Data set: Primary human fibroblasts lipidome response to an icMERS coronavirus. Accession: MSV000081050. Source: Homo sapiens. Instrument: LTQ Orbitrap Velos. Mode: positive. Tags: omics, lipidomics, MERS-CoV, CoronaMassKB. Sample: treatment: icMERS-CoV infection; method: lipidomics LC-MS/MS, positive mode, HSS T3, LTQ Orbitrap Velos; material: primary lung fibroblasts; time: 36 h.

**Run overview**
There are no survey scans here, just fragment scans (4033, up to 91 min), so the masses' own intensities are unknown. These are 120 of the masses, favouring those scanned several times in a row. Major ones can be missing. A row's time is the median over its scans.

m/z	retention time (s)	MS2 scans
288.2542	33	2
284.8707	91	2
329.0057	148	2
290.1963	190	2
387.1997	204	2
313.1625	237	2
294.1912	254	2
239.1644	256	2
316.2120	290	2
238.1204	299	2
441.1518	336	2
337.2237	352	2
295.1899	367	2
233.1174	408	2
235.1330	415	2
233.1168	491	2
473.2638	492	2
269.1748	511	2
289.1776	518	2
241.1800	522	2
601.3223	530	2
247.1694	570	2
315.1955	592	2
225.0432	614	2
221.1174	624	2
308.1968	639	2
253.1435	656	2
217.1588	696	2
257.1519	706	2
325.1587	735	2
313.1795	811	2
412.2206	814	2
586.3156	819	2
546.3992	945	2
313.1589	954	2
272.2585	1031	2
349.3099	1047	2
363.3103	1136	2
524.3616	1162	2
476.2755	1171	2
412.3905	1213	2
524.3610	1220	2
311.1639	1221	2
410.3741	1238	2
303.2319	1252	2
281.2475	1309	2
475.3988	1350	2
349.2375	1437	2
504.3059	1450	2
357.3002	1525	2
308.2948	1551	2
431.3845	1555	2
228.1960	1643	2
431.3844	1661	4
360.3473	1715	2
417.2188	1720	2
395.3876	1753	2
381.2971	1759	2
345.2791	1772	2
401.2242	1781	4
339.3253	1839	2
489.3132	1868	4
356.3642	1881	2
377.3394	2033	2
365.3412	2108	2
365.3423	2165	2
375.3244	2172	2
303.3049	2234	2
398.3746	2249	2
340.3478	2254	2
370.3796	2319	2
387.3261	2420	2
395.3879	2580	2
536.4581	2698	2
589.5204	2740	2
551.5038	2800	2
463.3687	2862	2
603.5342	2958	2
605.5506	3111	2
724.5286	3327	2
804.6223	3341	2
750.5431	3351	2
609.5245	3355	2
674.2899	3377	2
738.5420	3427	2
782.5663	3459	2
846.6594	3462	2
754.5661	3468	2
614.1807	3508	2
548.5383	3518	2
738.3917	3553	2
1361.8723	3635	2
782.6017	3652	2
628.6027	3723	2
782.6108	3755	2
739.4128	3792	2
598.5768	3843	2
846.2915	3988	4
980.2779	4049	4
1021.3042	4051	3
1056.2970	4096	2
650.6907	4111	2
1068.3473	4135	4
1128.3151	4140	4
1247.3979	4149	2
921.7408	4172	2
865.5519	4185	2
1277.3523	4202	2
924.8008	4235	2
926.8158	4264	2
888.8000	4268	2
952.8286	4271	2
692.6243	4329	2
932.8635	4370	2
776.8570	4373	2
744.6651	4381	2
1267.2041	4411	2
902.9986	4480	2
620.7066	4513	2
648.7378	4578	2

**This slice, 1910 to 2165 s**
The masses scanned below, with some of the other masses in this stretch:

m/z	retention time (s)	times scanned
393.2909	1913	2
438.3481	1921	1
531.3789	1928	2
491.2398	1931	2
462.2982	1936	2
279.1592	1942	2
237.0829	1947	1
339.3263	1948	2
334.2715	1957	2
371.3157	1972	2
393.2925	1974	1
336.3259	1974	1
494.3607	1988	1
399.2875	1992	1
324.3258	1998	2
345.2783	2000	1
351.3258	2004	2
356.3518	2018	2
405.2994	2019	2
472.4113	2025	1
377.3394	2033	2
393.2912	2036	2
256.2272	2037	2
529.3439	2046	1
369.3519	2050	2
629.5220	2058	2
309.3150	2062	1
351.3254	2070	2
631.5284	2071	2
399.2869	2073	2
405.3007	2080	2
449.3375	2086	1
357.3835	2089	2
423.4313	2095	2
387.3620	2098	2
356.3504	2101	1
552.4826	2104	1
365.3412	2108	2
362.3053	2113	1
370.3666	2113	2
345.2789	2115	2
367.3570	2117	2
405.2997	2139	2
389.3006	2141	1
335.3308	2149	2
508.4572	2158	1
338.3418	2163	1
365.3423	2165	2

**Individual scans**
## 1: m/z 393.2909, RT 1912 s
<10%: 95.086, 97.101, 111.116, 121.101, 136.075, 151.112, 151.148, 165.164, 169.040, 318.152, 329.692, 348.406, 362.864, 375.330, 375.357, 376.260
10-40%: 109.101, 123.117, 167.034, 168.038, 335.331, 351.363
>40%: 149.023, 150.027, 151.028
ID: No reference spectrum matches. Formula: undetermined. Low-mass fragments fit 165.164 C12H21+, 123.117 C9H15+, 109.101 C8H13+, 95.086 C7H11+.

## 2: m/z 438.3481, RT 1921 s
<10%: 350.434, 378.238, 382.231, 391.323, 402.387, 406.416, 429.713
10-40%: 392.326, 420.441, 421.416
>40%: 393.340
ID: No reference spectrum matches. Ranked ion formulas (unconfirmed): C28H44N3O+ 0.11.

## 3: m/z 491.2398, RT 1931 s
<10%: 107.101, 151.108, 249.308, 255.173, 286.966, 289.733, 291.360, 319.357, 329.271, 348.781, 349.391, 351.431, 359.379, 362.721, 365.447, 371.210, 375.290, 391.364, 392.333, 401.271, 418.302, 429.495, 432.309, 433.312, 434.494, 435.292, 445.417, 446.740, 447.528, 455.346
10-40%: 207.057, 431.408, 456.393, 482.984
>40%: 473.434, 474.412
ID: Tentative composition C28H36NaO6+. Much of the strong signal is not assigned to this ion.

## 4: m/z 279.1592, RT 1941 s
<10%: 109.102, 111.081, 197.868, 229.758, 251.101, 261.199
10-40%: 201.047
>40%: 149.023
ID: Ion C16H23O4+, likely [M+H]+ of C16H22O4; structure open. (p = 0.87).
Peaks: 109.102: C8H13+; 111.081: C7H11O+; 149.023: C8H5O3+

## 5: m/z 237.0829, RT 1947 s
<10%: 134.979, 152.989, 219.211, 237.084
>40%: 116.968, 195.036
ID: Reads as inorganic or metal-containing ion. (p = 0.93)

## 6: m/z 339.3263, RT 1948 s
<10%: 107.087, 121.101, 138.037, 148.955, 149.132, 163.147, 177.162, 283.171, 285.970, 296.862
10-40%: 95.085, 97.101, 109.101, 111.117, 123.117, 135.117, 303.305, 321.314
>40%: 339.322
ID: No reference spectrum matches. Ranked ion formulas (unconfirmed): C22H43O2+ 0.95. The first would be C22H42O2 as [M+H]+. If C22H43O2+: fragment formulas: 321.314 C22H41O+, 303.305 C22H39+, 149.132 C11H17+, 135.117 C10H15+, 123.117 C9H15+, 121.101 C9H13+, 111.117 C8H15+, 109.101 C8H13+, 97.101 C7H13+, 95.085 C7H11+. Mass differences fit 2 H2O to 303.305.

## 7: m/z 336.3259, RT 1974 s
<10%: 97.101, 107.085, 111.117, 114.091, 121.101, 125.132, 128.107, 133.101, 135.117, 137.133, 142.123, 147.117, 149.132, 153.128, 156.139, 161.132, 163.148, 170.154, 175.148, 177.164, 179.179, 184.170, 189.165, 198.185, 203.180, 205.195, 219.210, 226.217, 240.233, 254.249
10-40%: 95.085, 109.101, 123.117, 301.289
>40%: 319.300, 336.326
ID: Tentatively the lipid FA 22:2 amide (C22H41NO, [M+H]+). (p = 0.81).
Peaks: 95.085: C7H11+; 97.101: C7H13+; 107.085: C8H11+; 109.101: C8H13+; 111.117: C8H15+; 114.091: C6H12NO+; 121.101: C9H13+; 123.117: C9H15+; 125.132: C9H17+; 128.107: C7H14NO+; 133.101: C10H13+; 135.117: C10H15+; 137.133: C10H17+; 142.123: C8H16NO+; 147.117: C11H15+; 149.132: C11H17+; 153.128: C10H17O+; 156.139: C9H18NO+; 161.132: C12H17+; 163.148: C12H19+; 170.154: C10H20NO+; 175.148: C13H19+; 177.164: C13H21+; 179.179: C13H23+; 184.170: C11H22NO+; 205.195: C15H25+; 219.210: C16H27+; 226.217: C14H28NO+; 240.233: C15H30NO+ loss of C7H12; 301.289: C22H37+ loss of H2O + NH3; 319.300: C22H39O+ loss of NH3; 336.326: C22H42NO+ (precursor)

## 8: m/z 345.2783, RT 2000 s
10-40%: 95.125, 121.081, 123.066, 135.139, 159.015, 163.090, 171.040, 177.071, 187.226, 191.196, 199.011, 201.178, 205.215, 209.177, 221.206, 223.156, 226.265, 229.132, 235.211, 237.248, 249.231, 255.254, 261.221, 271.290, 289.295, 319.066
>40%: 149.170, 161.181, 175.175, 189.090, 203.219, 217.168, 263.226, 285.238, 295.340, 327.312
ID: Tentative composition C23H37O2+. A better scan would help confirm this. Much of the strong signal is not assigned to this ion.

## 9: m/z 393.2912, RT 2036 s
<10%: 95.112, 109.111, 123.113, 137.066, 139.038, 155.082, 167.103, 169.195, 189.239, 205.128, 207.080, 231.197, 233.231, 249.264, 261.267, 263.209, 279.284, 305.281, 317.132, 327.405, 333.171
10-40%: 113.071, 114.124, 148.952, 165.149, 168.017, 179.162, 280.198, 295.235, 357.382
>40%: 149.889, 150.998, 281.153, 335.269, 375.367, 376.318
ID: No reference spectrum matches. Formula: undetermined. Low-mass fragments fit 155.082 C7H11N2O2+, 113.071 C5H9N2O+.

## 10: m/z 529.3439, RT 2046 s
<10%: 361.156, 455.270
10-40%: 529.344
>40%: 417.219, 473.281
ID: Tentative composition C32H50O4P+. (p = 0.52).
Peaks: 361.156: C20H26O4P+; 417.219: C24H34O4P+; 473.281: C28H42O4P+ loss of C4H8; 529.344: C32H50O4P+ (precursor)

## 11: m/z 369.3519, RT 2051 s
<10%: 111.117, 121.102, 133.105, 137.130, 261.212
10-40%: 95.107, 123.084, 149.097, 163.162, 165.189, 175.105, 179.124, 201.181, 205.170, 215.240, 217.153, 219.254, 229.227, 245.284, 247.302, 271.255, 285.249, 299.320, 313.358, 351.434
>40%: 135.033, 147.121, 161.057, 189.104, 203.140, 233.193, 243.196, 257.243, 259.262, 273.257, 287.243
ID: Composition C27H45+; not identified further. A better scan would help confirm this. Much of the strong signal is not assigned to this ion.

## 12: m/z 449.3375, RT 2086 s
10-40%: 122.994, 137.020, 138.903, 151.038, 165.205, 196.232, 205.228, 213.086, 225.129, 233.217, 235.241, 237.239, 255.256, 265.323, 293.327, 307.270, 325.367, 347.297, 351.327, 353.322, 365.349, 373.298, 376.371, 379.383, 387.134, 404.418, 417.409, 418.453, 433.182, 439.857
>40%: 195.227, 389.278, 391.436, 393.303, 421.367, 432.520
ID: Tentative composition C26H45N2O4+. Much of the strong signal is not assigned to this ion.

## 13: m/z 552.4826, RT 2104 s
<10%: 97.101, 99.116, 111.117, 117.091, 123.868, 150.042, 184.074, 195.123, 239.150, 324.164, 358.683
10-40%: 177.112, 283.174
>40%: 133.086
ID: Tentatively CCCCCCCCCCCCCCCCCCOCCOCCOCCOCCOCCOCCO or a related isomer (C30H62O7, [M+NH4]+). (p = 0.53).
Peaks: 97.101: C7H13+; 117.091: C6H13O2+; 195.123: C8H19O5+; 239.150: C10H23O6+; 283.174: C12H27O7+
Chance of each structure for C30H62O7 [M+NH4]+: CCCCCCCCCCCCCCCCCCOCCOCCOCCOCCOCCOCCO 49%; other 51%

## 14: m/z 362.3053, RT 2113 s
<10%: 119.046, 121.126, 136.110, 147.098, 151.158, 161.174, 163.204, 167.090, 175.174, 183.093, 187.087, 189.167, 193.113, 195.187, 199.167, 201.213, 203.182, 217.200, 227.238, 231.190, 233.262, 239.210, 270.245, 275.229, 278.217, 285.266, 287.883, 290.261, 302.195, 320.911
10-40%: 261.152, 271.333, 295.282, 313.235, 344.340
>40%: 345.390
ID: Tentative composition C23H40NO2+. Much of the strong signal is not assigned to this ion.

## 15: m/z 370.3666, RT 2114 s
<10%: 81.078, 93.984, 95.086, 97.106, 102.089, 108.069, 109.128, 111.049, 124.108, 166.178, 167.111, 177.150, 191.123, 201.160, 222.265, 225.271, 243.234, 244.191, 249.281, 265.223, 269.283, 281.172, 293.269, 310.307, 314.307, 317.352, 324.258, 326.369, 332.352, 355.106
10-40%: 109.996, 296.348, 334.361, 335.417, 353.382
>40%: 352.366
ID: Tentative composition C23H48NO2+. A better scan would help confirm this. Much of the strong signal is not assigned to this ion.

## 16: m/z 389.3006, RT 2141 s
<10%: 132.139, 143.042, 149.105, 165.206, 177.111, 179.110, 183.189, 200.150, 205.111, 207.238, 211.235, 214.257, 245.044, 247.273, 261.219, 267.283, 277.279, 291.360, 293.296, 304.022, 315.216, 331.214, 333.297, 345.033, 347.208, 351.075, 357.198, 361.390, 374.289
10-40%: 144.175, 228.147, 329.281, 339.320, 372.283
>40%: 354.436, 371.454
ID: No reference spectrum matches. Formula: undetermined. Low-mass fragments fit 144.175 C9H22N+, 132.139 C7H18NO+.

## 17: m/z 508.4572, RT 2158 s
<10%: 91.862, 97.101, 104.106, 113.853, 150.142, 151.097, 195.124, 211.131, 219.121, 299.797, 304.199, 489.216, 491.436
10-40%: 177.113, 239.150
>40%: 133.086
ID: Tentatively 2-[2-[2-[2-(2-octadecoxyethoxy)ethoxy]ethoxy]ethoxy]ethanol, CCCCCCCCCCCCCCCCCCOCCOCCOCCOCCOCCO or a related isomer (C28H58O6, [M+NH4]+). (p = 0.52).
Peaks: 97.101: C7H13+; 151.097: C6H15O4+; 239.150: C10H23O6+
Chance of each structure for C28H58O6 [M+NH4]+: 2-[2-[2-[2-(2-octadecoxyethoxy)ethoxy]ethoxy]ethoxy]ethanol, CCCCCCCCCCCCCCCCCCOCCOCCOCCOCCOCCO 36%; CCCCCCCCCCCCCCCCCCC(O)COCCOCCOCCOCCO 3%; other 61%

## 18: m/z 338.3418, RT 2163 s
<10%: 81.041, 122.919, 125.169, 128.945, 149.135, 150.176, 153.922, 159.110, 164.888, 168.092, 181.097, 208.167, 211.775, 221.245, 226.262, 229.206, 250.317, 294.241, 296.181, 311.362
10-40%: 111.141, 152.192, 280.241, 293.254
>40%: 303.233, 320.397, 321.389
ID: Composition C22H44NO+; not identified further. A better scan would help confirm this. Much of the strong signal is not assigned to this ion.

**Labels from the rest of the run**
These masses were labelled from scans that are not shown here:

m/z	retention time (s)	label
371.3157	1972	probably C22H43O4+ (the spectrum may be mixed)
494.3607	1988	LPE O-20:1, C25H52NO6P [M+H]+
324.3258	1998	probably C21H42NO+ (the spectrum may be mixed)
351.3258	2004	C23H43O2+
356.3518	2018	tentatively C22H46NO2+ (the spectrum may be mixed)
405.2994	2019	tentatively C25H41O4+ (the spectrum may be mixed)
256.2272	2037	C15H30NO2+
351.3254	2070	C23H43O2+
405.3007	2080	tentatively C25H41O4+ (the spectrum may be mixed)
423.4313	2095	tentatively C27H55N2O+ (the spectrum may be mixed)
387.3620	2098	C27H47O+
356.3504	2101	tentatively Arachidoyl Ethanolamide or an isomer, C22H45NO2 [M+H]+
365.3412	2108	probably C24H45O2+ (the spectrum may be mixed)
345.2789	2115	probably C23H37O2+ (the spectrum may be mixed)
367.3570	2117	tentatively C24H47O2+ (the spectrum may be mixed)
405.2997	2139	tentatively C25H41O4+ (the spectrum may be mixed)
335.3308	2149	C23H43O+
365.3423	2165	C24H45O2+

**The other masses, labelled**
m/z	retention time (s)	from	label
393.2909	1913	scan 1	no label
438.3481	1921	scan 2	no label
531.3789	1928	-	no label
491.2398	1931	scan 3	tentatively C28H36NaO6+ (the spectrum may be mixed)
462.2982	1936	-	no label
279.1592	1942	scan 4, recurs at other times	probably C16H22O4 [M+H]+ (perhaps background, or a peak's tail)
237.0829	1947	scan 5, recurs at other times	probably an inorganic or metal-containing ion (perhaps background, or a peak's tail)
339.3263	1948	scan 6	no label
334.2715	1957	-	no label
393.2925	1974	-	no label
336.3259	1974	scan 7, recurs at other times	tentatively FA 22:2 amide, C22H41NO [M+H]+, usually a lab contaminant (perhaps background, or a peak's tail)
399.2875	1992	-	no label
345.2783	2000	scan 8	tentatively C23H37O2+ (the spectrum may be mixed)
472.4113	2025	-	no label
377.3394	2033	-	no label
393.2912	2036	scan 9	no label
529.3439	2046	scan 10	tentatively C32H50O4P+
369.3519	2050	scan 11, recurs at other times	probably C27H45+ (the spectrum may be mixed) (perhaps background, or a peak's tail)
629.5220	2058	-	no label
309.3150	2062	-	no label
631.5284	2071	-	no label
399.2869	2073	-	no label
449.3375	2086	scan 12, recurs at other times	tentatively C26H45N2O4+ (the spectrum may be mixed) (perhaps background, or a peak's tail)
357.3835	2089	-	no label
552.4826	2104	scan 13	tentatively CCCCCCCCCCCCCCCCCCOCCOCCOCCOCCOCCOCCO or an isomer, C30H62O7 [M+NH4]+, usually a lab contaminant
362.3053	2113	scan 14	tentatively C23H40NO2+ (the spectrum may be mixed)
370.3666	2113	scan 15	tentatively C23H48NO2+ (the spectrum may be mixed)
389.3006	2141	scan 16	no label
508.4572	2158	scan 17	tentatively 2-[2-[2-[2-(2-octadecoxyethoxy)ethoxy]ethoxy]ethoxy]ethanol or an isomer, C28H58O6 [M+NH4]+, usually a lab contaminant
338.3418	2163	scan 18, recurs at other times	probably C22H44NO+ (the spectrum may be mixed) (perhaps background, or a peak's tail)